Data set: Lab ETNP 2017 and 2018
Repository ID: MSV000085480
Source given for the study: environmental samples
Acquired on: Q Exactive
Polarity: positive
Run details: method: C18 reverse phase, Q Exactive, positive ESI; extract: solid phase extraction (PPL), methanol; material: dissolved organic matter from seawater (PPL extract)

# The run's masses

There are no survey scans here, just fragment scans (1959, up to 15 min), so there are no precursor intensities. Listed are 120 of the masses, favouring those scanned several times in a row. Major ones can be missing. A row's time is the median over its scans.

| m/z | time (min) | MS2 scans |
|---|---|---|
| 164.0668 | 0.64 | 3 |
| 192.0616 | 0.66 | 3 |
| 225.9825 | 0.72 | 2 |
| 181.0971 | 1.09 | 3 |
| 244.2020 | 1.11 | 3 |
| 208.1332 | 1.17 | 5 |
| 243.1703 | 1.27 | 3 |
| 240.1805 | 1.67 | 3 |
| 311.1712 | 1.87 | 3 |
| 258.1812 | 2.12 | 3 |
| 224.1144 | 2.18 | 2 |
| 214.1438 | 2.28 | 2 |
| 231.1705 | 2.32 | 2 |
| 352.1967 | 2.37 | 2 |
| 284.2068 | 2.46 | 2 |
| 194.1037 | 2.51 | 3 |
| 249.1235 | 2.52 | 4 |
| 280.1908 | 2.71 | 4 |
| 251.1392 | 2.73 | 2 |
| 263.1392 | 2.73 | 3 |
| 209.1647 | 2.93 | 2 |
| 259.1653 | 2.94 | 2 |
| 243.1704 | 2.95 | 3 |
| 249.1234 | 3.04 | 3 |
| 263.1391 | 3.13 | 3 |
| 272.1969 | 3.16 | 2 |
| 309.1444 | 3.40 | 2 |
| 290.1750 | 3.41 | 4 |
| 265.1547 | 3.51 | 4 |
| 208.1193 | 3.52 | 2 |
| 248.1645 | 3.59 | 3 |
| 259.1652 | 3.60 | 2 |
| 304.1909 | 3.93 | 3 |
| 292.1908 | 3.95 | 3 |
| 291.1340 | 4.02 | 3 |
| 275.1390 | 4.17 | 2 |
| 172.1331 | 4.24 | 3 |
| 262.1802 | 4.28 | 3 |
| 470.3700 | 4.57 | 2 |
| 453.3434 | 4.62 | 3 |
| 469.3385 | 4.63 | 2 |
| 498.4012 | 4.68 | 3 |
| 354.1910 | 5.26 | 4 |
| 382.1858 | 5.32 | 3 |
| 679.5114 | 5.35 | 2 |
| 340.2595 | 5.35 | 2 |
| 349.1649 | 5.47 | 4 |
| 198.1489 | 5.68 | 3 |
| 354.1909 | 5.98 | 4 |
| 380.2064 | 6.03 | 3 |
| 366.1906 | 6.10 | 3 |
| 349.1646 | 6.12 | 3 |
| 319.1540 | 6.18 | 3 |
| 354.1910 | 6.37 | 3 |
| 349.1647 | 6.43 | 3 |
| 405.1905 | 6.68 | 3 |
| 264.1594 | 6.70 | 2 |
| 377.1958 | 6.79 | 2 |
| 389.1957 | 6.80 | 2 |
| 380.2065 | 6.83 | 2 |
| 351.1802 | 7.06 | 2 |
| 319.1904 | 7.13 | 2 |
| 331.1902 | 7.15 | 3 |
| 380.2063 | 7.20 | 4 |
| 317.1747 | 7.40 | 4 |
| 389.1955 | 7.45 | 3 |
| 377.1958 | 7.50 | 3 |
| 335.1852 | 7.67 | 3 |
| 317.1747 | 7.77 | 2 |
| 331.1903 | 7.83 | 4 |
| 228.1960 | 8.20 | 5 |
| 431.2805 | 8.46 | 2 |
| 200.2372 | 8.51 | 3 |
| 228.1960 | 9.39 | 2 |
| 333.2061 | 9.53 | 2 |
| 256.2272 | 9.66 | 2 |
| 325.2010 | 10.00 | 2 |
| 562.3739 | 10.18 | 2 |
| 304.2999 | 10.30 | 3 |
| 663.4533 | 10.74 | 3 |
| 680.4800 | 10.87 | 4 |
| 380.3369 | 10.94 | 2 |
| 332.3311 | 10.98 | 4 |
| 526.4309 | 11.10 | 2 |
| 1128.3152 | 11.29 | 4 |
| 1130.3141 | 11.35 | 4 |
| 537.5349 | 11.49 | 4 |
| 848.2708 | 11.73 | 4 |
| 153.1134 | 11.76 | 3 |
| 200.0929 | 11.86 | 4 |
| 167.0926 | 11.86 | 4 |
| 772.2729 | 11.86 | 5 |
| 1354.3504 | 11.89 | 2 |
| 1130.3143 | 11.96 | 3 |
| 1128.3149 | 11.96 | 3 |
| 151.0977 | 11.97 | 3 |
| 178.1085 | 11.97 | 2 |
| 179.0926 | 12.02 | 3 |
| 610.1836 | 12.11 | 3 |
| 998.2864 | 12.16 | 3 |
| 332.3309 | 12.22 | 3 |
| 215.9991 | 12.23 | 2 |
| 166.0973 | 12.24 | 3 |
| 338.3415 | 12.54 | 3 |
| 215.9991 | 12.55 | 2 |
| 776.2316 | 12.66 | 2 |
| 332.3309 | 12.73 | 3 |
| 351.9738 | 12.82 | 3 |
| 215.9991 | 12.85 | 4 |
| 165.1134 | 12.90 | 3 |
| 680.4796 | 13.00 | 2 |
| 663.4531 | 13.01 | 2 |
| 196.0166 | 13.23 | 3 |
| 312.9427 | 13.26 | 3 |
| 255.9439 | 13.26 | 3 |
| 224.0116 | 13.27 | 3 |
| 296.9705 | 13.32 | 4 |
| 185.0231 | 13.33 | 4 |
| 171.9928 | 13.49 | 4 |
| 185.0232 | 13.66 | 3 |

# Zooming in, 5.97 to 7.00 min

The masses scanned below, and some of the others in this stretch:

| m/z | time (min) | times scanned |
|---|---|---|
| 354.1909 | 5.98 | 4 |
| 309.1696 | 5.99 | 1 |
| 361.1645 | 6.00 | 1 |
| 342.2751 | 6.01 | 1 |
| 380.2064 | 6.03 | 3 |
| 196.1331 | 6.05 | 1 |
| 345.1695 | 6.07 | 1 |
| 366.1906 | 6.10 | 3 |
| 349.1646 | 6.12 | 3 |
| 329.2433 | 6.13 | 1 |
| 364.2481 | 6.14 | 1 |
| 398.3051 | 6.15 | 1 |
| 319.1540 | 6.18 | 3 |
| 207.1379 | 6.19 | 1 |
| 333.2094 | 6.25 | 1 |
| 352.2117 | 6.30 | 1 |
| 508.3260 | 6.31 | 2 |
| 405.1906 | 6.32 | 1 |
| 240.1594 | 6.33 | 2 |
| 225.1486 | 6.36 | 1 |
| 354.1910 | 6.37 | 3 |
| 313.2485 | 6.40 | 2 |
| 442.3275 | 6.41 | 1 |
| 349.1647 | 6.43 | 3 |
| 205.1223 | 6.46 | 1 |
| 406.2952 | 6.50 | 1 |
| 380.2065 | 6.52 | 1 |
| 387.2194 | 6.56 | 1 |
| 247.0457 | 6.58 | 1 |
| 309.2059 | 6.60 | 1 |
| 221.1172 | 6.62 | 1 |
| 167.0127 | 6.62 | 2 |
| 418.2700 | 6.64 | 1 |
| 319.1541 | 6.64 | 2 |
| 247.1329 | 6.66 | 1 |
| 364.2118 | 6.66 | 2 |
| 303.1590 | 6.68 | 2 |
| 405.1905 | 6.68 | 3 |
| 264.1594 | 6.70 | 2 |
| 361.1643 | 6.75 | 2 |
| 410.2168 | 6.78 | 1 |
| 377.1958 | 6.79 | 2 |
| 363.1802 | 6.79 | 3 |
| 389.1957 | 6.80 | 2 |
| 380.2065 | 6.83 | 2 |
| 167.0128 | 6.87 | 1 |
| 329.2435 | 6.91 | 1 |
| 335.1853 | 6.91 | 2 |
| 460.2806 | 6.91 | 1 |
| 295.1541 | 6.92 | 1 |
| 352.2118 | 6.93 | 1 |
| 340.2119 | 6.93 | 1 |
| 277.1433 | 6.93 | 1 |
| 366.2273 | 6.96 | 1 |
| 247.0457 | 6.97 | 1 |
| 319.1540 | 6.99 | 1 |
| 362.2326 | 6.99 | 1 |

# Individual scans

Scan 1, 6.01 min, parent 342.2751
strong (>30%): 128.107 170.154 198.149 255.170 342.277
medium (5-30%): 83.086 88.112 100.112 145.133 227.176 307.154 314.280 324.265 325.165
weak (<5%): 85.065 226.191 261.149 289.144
Ion C18H36N3O3+, likely [M+H]+ of C18H35N3O3; structure open. Estimated probability 0.88.
Peak assignments:
  m/z 83.086 C6H11+
  m/z 88.112 C5H14N+
  m/z 100.112 C6H14N+
  m/z 128.107 C7H14NO+
  m/z 145.133 C7H17N2O+
  m/z 170.154 C10H20NO+
  m/z 198.149 C11H20NO2+
  m/z 226.191 C12H24N3O+
  m/z 227.176 C12H23N2O2+
  m/z 255.170 C13H23N2O3+ (loss of C5H13N)
  m/z 314.280 C17H36N3O2+ (loss of CO)
  m/z 324.265 C18H34N3O2+ (loss of H2O)
  m/z 342.277 C18H36N3O3+ (precursor)

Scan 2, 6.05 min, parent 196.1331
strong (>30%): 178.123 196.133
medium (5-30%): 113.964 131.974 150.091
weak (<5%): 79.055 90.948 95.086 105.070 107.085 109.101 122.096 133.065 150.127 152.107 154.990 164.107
Ion formula C11H18NO2+; adduct and structure open. Estimated probability 0.99.
Peak assignments:
  m/z 150.091 C9H12NO+ (loss of C2H6O)
  m/z 178.123 C11H16NO+ (loss of H2O)
  m/z 196.133 C11H18NO2+ (precursor)

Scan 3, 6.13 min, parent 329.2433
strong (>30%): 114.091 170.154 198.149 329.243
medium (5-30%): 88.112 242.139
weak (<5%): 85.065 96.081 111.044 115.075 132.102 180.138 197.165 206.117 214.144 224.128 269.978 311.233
Ion C17H33N2O4+, likely [M+H]+ of C17H32N2O4; structure open. Estimated probability 1.00. Class: Fatty Acyls.
Peak assignments:
  m/z 88.112 C5H14N+
  m/z 114.091 C6H12NO+
  m/z 170.154 C10H20NO+
  m/z 197.165 C11H21N2O+
  m/z 198.149 C11H20NO2+
  m/z 242.139 C12H20NO4+ (loss of C5H13N)
  m/z 329.243 C17H33N2O4+ (precursor)
Structure candidates for C17H32N2O4 [M+H]+, most likely first:
  CCCCCNC(=O)CCCCC(=O)NCCCCCC(=O)O (in silico), p=21%
  something else, p=79%

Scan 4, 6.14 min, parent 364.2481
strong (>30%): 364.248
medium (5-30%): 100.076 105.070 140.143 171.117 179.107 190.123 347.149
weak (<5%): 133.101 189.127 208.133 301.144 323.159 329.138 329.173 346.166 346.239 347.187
Tentative composition C21H34NO4+. Estimated probability 0.77.
Peak assignments:
  m/z 100.076 C5H10NO+
  m/z 105.070 C8H9+
  m/z 133.101 C10H13+
  m/z 140.143 C9H18N+
  m/z 171.117 C13H15+
  m/z 179.107 C11H15O2+
  m/z 189.127 C13H17O+
  m/z 190.123 C12H16NO+
  m/z 208.133 C12H18NO2+
  m/z 346.239 C21H32NO3+ (loss of H2O)
  m/z 364.248 C21H34NO4+ (precursor)

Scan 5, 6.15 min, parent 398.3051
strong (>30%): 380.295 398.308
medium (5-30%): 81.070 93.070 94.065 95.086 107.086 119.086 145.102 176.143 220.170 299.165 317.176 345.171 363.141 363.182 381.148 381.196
Ion formula C26H40NO2+; adduct and structure open. Estimated probability 0.91.
Peak assignments:
  m/z 81.070 C6H9+
  m/z 93.070 C7H9+
  m/z 94.065 C6H8N+
  m/z 95.086 C7H11+
  m/z 107.086 C8H11+
  m/z 119.086 C9H11+
  m/z 145.102 C11H13+
  m/z 176.143 C12H18N+
  m/z 220.170 C14H22NO+
  m/z 380.295 C26H38NO+ (loss of H2O)
  m/z 398.308 C26H40NO2+ (precursor)

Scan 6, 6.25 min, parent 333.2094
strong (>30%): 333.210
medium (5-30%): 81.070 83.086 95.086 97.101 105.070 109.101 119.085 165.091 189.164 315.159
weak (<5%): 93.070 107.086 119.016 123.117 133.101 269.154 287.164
By mass alone: 133.101 C10H13+, 123.117 C9H15+, 119.085 C9H11+, 109.101 C8H13+, 107.086 C8H11+, 105.070 C8H9+, 97.101 C7H13+, 95.086 C7H11+, 93.070 C7H9+, 83.086 C6H11+, 81.070 C6H9+.

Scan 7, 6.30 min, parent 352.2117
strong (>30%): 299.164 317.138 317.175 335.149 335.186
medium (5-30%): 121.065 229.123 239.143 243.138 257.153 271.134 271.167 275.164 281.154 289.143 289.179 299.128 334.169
Ion C19H30NO5+, likely [M+NH4]+ of C19H26O5; structure open. Estimated probability 0.96.
Peak assignments:
  m/z 121.065 C8H9O+
  m/z 239.143 C17H19O+
  m/z 243.138 C16H19O2+
  m/z 257.153 C17H21O2+
  m/z 275.164 C17H23O3+ (loss of C2H7NO2)
  m/z 281.154 C19H21O2+
  m/z 289.143 C17H21O4+
  m/z 289.179 C18H25O3+ (loss of CH5NO2)
  m/z 299.164 C19H23O3+ (loss of 2 H2O + NH3)
  m/z 317.175 C19H25O4+ (loss of H2O + NH3)
  m/z 335.186 C19H27O5+ (loss of NH3)

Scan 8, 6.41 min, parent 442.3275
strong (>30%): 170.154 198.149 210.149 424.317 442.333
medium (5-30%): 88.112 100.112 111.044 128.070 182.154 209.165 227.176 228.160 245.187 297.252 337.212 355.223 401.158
Ion C23H44N3O5+, likely [M+H]+ of C23H43N3O5; structure open. Estimated probability 0.96.
Peak assignments:
  m/z 88.112 C5H14N+
  m/z 100.112 C6H14N+
  m/z 111.044 C6H7O2+
  m/z 128.070 C6H10NO2+
  m/z 170.154 C10H20NO+
  m/z 182.154 C11H20NO+
  m/z 198.149 C11H20NO2+
  m/z 209.165 C12H21N2O+
  m/z 210.149 C12H20NO2+
  m/z 227.176 C12H23N2O2+
  m/z 228.160 C12H22NO3+
  m/z 245.187 C12H25N2O3+
  m/z 355.223 C18H31N2O5+ (loss of C5H13N)
  m/z 424.317 C23H42N3O4+ (loss of H2O)
  m/z 442.333 C23H44N3O5+ (precursor)

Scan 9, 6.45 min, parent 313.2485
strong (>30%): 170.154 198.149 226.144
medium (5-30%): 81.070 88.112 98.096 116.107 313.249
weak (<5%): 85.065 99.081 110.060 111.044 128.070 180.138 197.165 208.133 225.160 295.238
Ion C17H33N2O3+, likely [M+H]+ of C17H32N2O3; structure open. Estimated probability 0.86.
Peak assignments:
  m/z 81.070 C6H9+
  m/z 88.112 C5H14N+
  m/z 98.096 C6H12N+
  m/z 99.081 C6H11O+
  m/z 116.107 C6H14NO+
  m/z 170.154 C10H20NO+
  m/z 198.149 C11H20NO2+
  m/z 226.144 C12H20NO3+ (loss of C5H13N)
  m/z 295.238 C17H31N2O2+ (loss of H2O)
  m/z 313.249 C17H33N2O3+ (precursor)
Structure candidates for C17H32N2O3 [M+H]+, most likely first:
  CCCCCNC(=O)CCCCC(=O)NCCCCCC=O (in silico), p=11%
  something else, p=89%

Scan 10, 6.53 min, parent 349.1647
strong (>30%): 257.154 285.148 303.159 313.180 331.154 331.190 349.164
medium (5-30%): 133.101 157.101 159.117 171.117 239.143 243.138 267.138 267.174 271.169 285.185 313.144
Ion C19H25O6+, likely [M+H]+ of C19H24O6; structure open. Estimated probability 0.85.
Peak assignments:
  m/z 133.101 C10H13+
  m/z 157.101 C12H13+
  m/z 159.117 C12H15+
  m/z 171.117 C13H15+
  m/z 239.143 C17H19O+
  m/z 243.138 C16H19O2+
  m/z 257.154 C17H21O2+ (loss of C2H4O4)
  m/z 267.138 C18H19O2+
  m/z 271.169 C18H23O2+ (loss of CH2O4)
  m/z 285.148 C18H21O3+ (loss of CH2O2 + H2O)
  m/z 303.159 C18H23O4+ (loss of CH2O2)
  m/z 313.144 C19H21O4+ (loss of 2 H2O)
  m/z 331.154 C19H23O5+ (loss of H2O)
  m/z 349.164 C19H25O6+ (precursor)

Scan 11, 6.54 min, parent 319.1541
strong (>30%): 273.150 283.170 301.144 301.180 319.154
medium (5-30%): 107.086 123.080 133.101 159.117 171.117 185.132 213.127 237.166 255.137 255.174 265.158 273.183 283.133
Ion formula C18H23O5+; adduct and structure open. Possibly formed in the source. Estimated probability 1.00.
Peak assignments:
  m/z 107.086 C8H11+
  m/z 123.080 C8H11O+
  m/z 133.101 C10H13+
  m/z 159.117 C12H15+
  m/z 171.117 C13H15+
  m/z 185.132 C14H17+
  m/z 213.127 C15H17O+
  m/z 255.137 C17H19O2+ (loss of CH2O2 + H2O)
  m/z 283.133 C18H19O3+ (loss of 2 H2O)
  m/z 301.144 C18H21O4+ (loss of H2O)
  m/z 319.154 C18H23O5+ (precursor)

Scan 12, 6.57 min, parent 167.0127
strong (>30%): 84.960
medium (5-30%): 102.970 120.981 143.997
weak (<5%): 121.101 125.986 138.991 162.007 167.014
Likely inorganic or metal-containing ion. Estimated probability 0.80.

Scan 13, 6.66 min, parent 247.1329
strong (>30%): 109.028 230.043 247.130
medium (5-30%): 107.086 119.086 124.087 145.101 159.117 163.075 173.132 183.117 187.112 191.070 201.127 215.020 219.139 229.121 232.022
Mass differences fit H2O to 229.121, CH2O2 to 201.127, C2H4O2 to 187.112. By mass alone: 173.132 C13H17+, 159.117 C12H15+, 145.101 C11H13+, 124.087 C6H10N3+, 119.086 C9H11+, 109.028 C6H5O2+, 107.086 C8H11+.

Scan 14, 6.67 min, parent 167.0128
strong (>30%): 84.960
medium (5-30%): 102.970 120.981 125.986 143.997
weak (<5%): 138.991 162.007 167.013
Likely inorganic or metal-containing ion. Estimated probability 0.80.

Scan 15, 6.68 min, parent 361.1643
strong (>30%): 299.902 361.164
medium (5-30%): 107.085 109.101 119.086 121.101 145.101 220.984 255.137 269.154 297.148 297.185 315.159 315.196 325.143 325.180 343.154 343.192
Ion C20H25O6+, likely [M+H]+ of C20H24O6; structure open. Estimated probability 0.79.
Peak assignments:
  m/z 107.085 C8H11+
  m/z 109.101 C8H13+
  m/z 119.086 C9H11+
  m/z 121.101 C9H13+
  m/z 145.101 C11H13+
  m/z 255.137 C17H19O2+
  m/z 269.154 C18H21O2+ (loss of C2H4O4)
  m/z 297.148 C19H21O3+ (loss of CH2O2 + H2O)
  m/z 315.159 C19H23O4+ (loss of CH2O2)
  m/z 325.143 C20H21O4+ (loss of 2 H2O)
  m/z 343.154 C20H23O5+ (loss of H2O)
  m/z 361.164 C20H25O6+ (precursor)

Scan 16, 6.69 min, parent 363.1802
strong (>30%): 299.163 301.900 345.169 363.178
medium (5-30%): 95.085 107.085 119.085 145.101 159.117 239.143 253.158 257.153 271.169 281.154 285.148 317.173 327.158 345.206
Mass differences fit H2O to 345.169. By mass alone: 159.117 C12H15+, 145.101 C11H13+, 119.085 C9H11+, 107.085 C8H11+, 95.085 C7H11+.

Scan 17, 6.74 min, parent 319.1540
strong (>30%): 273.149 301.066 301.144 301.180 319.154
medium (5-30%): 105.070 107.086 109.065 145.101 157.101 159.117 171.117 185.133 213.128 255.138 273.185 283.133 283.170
Ion C18H23O5+, likely [M+H]+ of C18H22O5; structure open. Estimated probability 0.86.
Peak assignments:
  m/z 105.070 C8H9+
  m/z 107.086 C8H11+
  m/z 109.065 C7H9O+
  m/z 145.101 C11H13+
  m/z 157.101 C12H13+
  m/z 159.117 C12H15+
  m/z 171.117 C13H15+
  m/z 185.133 C14H17+
  m/z 213.128 C15H17O+
  m/z 255.138 C17H19O2+ (loss of CH2O2 + H2O)
  m/z 273.149 C17H21O3+ (loss of CH2O2)
  m/z 283.133 C18H19O3+ (loss of 2 H2O)
  m/z 301.144 C18H21O4+ (loss of H2O)
  m/z 319.154 C18H23O5+ (precursor)

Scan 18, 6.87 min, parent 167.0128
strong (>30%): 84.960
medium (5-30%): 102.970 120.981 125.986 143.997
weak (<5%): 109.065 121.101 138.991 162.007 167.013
Likely inorganic or metal-containing ion. Estimated probability 0.80.

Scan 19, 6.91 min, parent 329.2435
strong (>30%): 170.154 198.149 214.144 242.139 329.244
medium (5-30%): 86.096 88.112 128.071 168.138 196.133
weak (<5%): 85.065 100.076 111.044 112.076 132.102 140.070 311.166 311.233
Ion C17H33N2O4+, likely [M+H]+ of C17H32N2O4; structure open. Estimated probability 0.99. Class: Carboxylic acids and derivatives.
Peak assignments:
  m/z 85.065 C5H9O+
  m/z 86.096 C5H12N+
  m/z 88.112 C5H14N+
  m/z 111.044 C6H7O2+
  m/z 112.076 C6H10NO+
  m/z 128.071 C6H10NO2+
  m/z 132.102 C6H14NO2+
  m/z 140.070 C7H10NO2+
  m/z 168.138 C10H18NO+
  m/z 170.154 C10H20NO+
  m/z 196.133 C11H18NO2+
  m/z 198.149 C11H20NO2+
  m/z 214.144 C11H20NO3+
  m/z 242.139 C12H20NO4+ (loss of C5H13N)
  m/z 329.244 C17H33N2O4+ (precursor)

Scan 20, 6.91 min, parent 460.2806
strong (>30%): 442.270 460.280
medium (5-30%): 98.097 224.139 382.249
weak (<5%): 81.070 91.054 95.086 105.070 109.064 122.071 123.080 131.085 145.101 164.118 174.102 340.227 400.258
Ion C25H38N3O5+, likely [M+H]+ of C25H37N3O5; structure open. Estimated probability 0.90.
Peak assignments:
  m/z 81.070 C6H9+
  m/z 91.054 C7H7+
  m/z 95.086 C7H11+
  m/z 98.097 C6H12N+
  m/z 105.070 C8H9+
  m/z 109.064 C7H9O+
  m/z 122.071 C6H8N3+
  m/z 123.080 C8H11O+
  m/z 131.085 C10H11+
  m/z 145.101 C11H13+
  m/z 164.118 C9H14N3+
  m/z 174.102 C10H12N3+
  m/z 224.139 C11H18N3O2+
  m/z 340.227 C22H30NO2+
  m/z 382.249 C23H32N3O2+ (loss of C2H6O3)
  m/z 442.270 C25H36N3O4+ (loss of H2O)
  m/z 460.280 C25H38N3O5+ (precursor)

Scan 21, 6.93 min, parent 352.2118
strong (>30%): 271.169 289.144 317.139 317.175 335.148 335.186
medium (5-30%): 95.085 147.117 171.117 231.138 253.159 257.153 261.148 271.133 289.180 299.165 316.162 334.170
Ion C19H30NO5+, likely [M+NH4]+ of C19H26O5; structure open. Estimated probability 0.95.
Peak assignments:
  m/z 95.085 C7H11+
  m/z 147.117 C11H15+
  m/z 171.117 C13H15+
  m/z 231.138 C15H19O2+
  m/z 253.159 C18H21O+
  m/z 257.153 C17H21O2+
  m/z 261.148 C16H21O3+ (loss of C3H9NO2)
  m/z 271.133 C17H19O3+
  m/z 271.169 C18H23O2+
  m/z 289.144 C17H21O4+
  m/z 289.180 C18H25O3+ (loss of CH5NO2)
  m/z 299.165 C19H23O3+ (loss of 2 H2O + NH3)
  m/z 317.175 C19H25O4+ (loss of H2O + NH3)
  m/z 335.186 C19H27O5+ (loss of NH3)

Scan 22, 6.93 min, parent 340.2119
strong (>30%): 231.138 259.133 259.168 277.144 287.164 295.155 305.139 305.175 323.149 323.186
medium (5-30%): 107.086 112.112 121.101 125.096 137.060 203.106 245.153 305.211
Ion C18H30NO5+, likely [M+NH4]+ of C18H26O5; structure open. Estimated probability 0.97.
Peak assignments:
  m/z 107.086 C8H11+
  m/z 121.101 C9H13+
  m/z 125.096 C8H13O+
  m/z 137.060 C8H9O2+
  m/z 231.138 C15H19O2+
  m/z 245.153 C16H21O2+
  m/z 259.133 C16H19O3+
  m/z 277.144 C16H21O4+
  m/z 287.164 C18H23O3+ (loss of 2 H2O + NH3)
  m/z 295.155 C16H23O5+ (loss of C2H7N)
  m/z 305.175 C18H25O4+ (loss of H2O + NH3)
  m/z 323.186 C18H27O5+ (loss of NH3)

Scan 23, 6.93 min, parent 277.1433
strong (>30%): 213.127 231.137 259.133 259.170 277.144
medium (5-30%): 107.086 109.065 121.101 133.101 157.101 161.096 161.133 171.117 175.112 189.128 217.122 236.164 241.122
Ion formula C16H21O4+; adduct and structure open. Estimated probability 0.99.
Peak assignments:
  m/z 107.086 C8H11+
  m/z 109.065 C7H9O+
  m/z 121.101 C9H13+
  m/z 133.101 C10H13+
  m/z 157.101 C12H13+
  m/z 161.096 C11H13O+
  m/z 161.133 C12H17+
  m/z 171.117 C13H15+
  m/z 175.112 C12H15O+
  m/z 189.128 C13H17O+ (loss of C3H4O3)
  m/z 213.127 C15H17O+ (loss of CH2O2 + H2O)
  m/z 217.122 C14H17O2+ (loss of C2H4O2)
  m/z 231.137 C15H19O2+ (loss of CH2O2)
  m/z 241.122 C16H17O2+ (loss of 2 H2O)
  m/z 259.133 C16H19O3+ (loss of H2O)
  m/z 277.144 C16H21O4+ (precursor)

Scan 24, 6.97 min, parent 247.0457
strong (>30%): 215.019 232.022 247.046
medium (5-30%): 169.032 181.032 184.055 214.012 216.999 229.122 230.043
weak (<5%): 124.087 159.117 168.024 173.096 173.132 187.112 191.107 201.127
Ion C10H15O3S2+, likely [M+H]+ of C10H14O3S2; structure open. Estimated probability 0.95.
Peak assignments:
  m/z 169.032 C8H9O2S+ (loss of C2H6OS)
  m/z 181.032 C9H9O2S+
  m/z 184.055 C9H12O2S+•
  m/z 214.012 C9H10O2S2+•
  m/z 215.019 C9H11O2S2+ (loss of CH4O)
  m/z 216.999 C8H9O3S2+ (loss of C2H6)
  m/z 230.043 C10H14O2S2+•
  m/z 232.022 C9H12O3S2+•
  m/z 247.046 C10H15O3S2+ (precursor)
Structure candidates for C10H14O3S2 [M+H]+, most likely first:
  COc1cc([S+](C)[O-])c(OC)cc1SC (in silico), p=16%
  something else, p=84%

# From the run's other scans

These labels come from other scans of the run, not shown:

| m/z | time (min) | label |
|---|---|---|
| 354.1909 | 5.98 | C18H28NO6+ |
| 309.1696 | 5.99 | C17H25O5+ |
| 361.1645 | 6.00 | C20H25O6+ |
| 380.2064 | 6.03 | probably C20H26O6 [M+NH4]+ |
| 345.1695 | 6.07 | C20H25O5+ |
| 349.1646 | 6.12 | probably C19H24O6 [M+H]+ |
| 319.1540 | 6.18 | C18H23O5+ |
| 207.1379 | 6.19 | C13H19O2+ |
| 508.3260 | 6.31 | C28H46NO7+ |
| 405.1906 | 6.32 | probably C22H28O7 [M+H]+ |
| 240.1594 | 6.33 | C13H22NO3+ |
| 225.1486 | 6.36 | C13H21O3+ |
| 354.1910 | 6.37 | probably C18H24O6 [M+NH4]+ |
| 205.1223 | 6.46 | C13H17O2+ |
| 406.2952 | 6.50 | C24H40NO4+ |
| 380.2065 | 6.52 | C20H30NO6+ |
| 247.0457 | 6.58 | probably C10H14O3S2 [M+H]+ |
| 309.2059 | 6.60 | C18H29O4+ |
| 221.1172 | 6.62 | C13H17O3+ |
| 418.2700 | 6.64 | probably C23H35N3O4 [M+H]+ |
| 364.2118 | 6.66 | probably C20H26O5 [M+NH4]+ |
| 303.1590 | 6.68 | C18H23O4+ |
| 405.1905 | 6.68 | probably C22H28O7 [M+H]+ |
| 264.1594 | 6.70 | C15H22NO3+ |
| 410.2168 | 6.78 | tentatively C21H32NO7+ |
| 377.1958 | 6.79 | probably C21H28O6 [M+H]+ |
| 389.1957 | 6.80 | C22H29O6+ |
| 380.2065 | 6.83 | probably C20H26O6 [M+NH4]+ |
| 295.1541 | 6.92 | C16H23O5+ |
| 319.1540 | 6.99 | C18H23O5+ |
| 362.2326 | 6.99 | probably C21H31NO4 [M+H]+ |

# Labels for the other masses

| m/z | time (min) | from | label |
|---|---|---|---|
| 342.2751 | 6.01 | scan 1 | probably C18H35N3O3 [M+H]+ |
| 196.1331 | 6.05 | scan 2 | C11H18NO2+ |
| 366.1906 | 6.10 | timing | probably [M+NH4]+ of the molecule that gives 349.1646 (C19H24O6) |
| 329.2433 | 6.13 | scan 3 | probably C17H32N2O4 [M+H]+ |
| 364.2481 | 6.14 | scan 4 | tentatively C21H34NO4+ |
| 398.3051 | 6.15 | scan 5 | C26H40NO2+ |
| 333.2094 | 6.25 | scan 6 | unknown |
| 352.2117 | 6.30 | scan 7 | probably C19H26O5 [M+NH4]+ |
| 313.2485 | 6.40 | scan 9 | probably C17H32N2O3 [M+H]+ |
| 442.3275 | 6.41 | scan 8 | probably C23H43N3O5 [M+H]+ |
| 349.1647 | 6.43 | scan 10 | probably C19H24O6 [M+H]+ |
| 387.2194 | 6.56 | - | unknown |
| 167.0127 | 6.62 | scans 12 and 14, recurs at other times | probably an inorganic or metal-containing ion (perhaps background, or a peak's tail) |
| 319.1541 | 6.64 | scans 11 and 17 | probably C18H22O5 [M+H]+ |
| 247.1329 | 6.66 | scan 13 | unknown |
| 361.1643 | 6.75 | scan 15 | probably C20H24O6 [M+H]+ |
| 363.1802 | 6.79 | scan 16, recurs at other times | unknown (perhaps background, or a peak's tail) |
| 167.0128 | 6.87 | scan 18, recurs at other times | probably an inorganic or metal-containing ion (perhaps background, or a peak's tail) |
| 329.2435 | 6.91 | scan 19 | probably C17H32N2O4 [M+H]+ |
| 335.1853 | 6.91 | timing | probably [M+H]+ of the molecule that gives 352.2118 (C19H26O5) |
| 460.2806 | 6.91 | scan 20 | probably C25H37N3O5 [M+H]+ |
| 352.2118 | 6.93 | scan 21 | probably C19H26O5 [M+NH4]+ |
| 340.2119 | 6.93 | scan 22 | probably C18H26O5 [M+NH4]+ |
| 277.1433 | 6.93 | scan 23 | C16H21O4+ |
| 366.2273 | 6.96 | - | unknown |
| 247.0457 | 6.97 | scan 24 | probably C10H14O3S2 [M+H]+ |

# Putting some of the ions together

- At 6.12 min, 2 masses probably come from one molecule, C19H24O6: 349.1646 [M+H]+ and 366.1906 [M+NH4]+.
- At 6.93 min, 2 masses probably come from one molecule, C19H26O5: 352.2118 [M+NH4]+ and 335.1853 [M+H]+.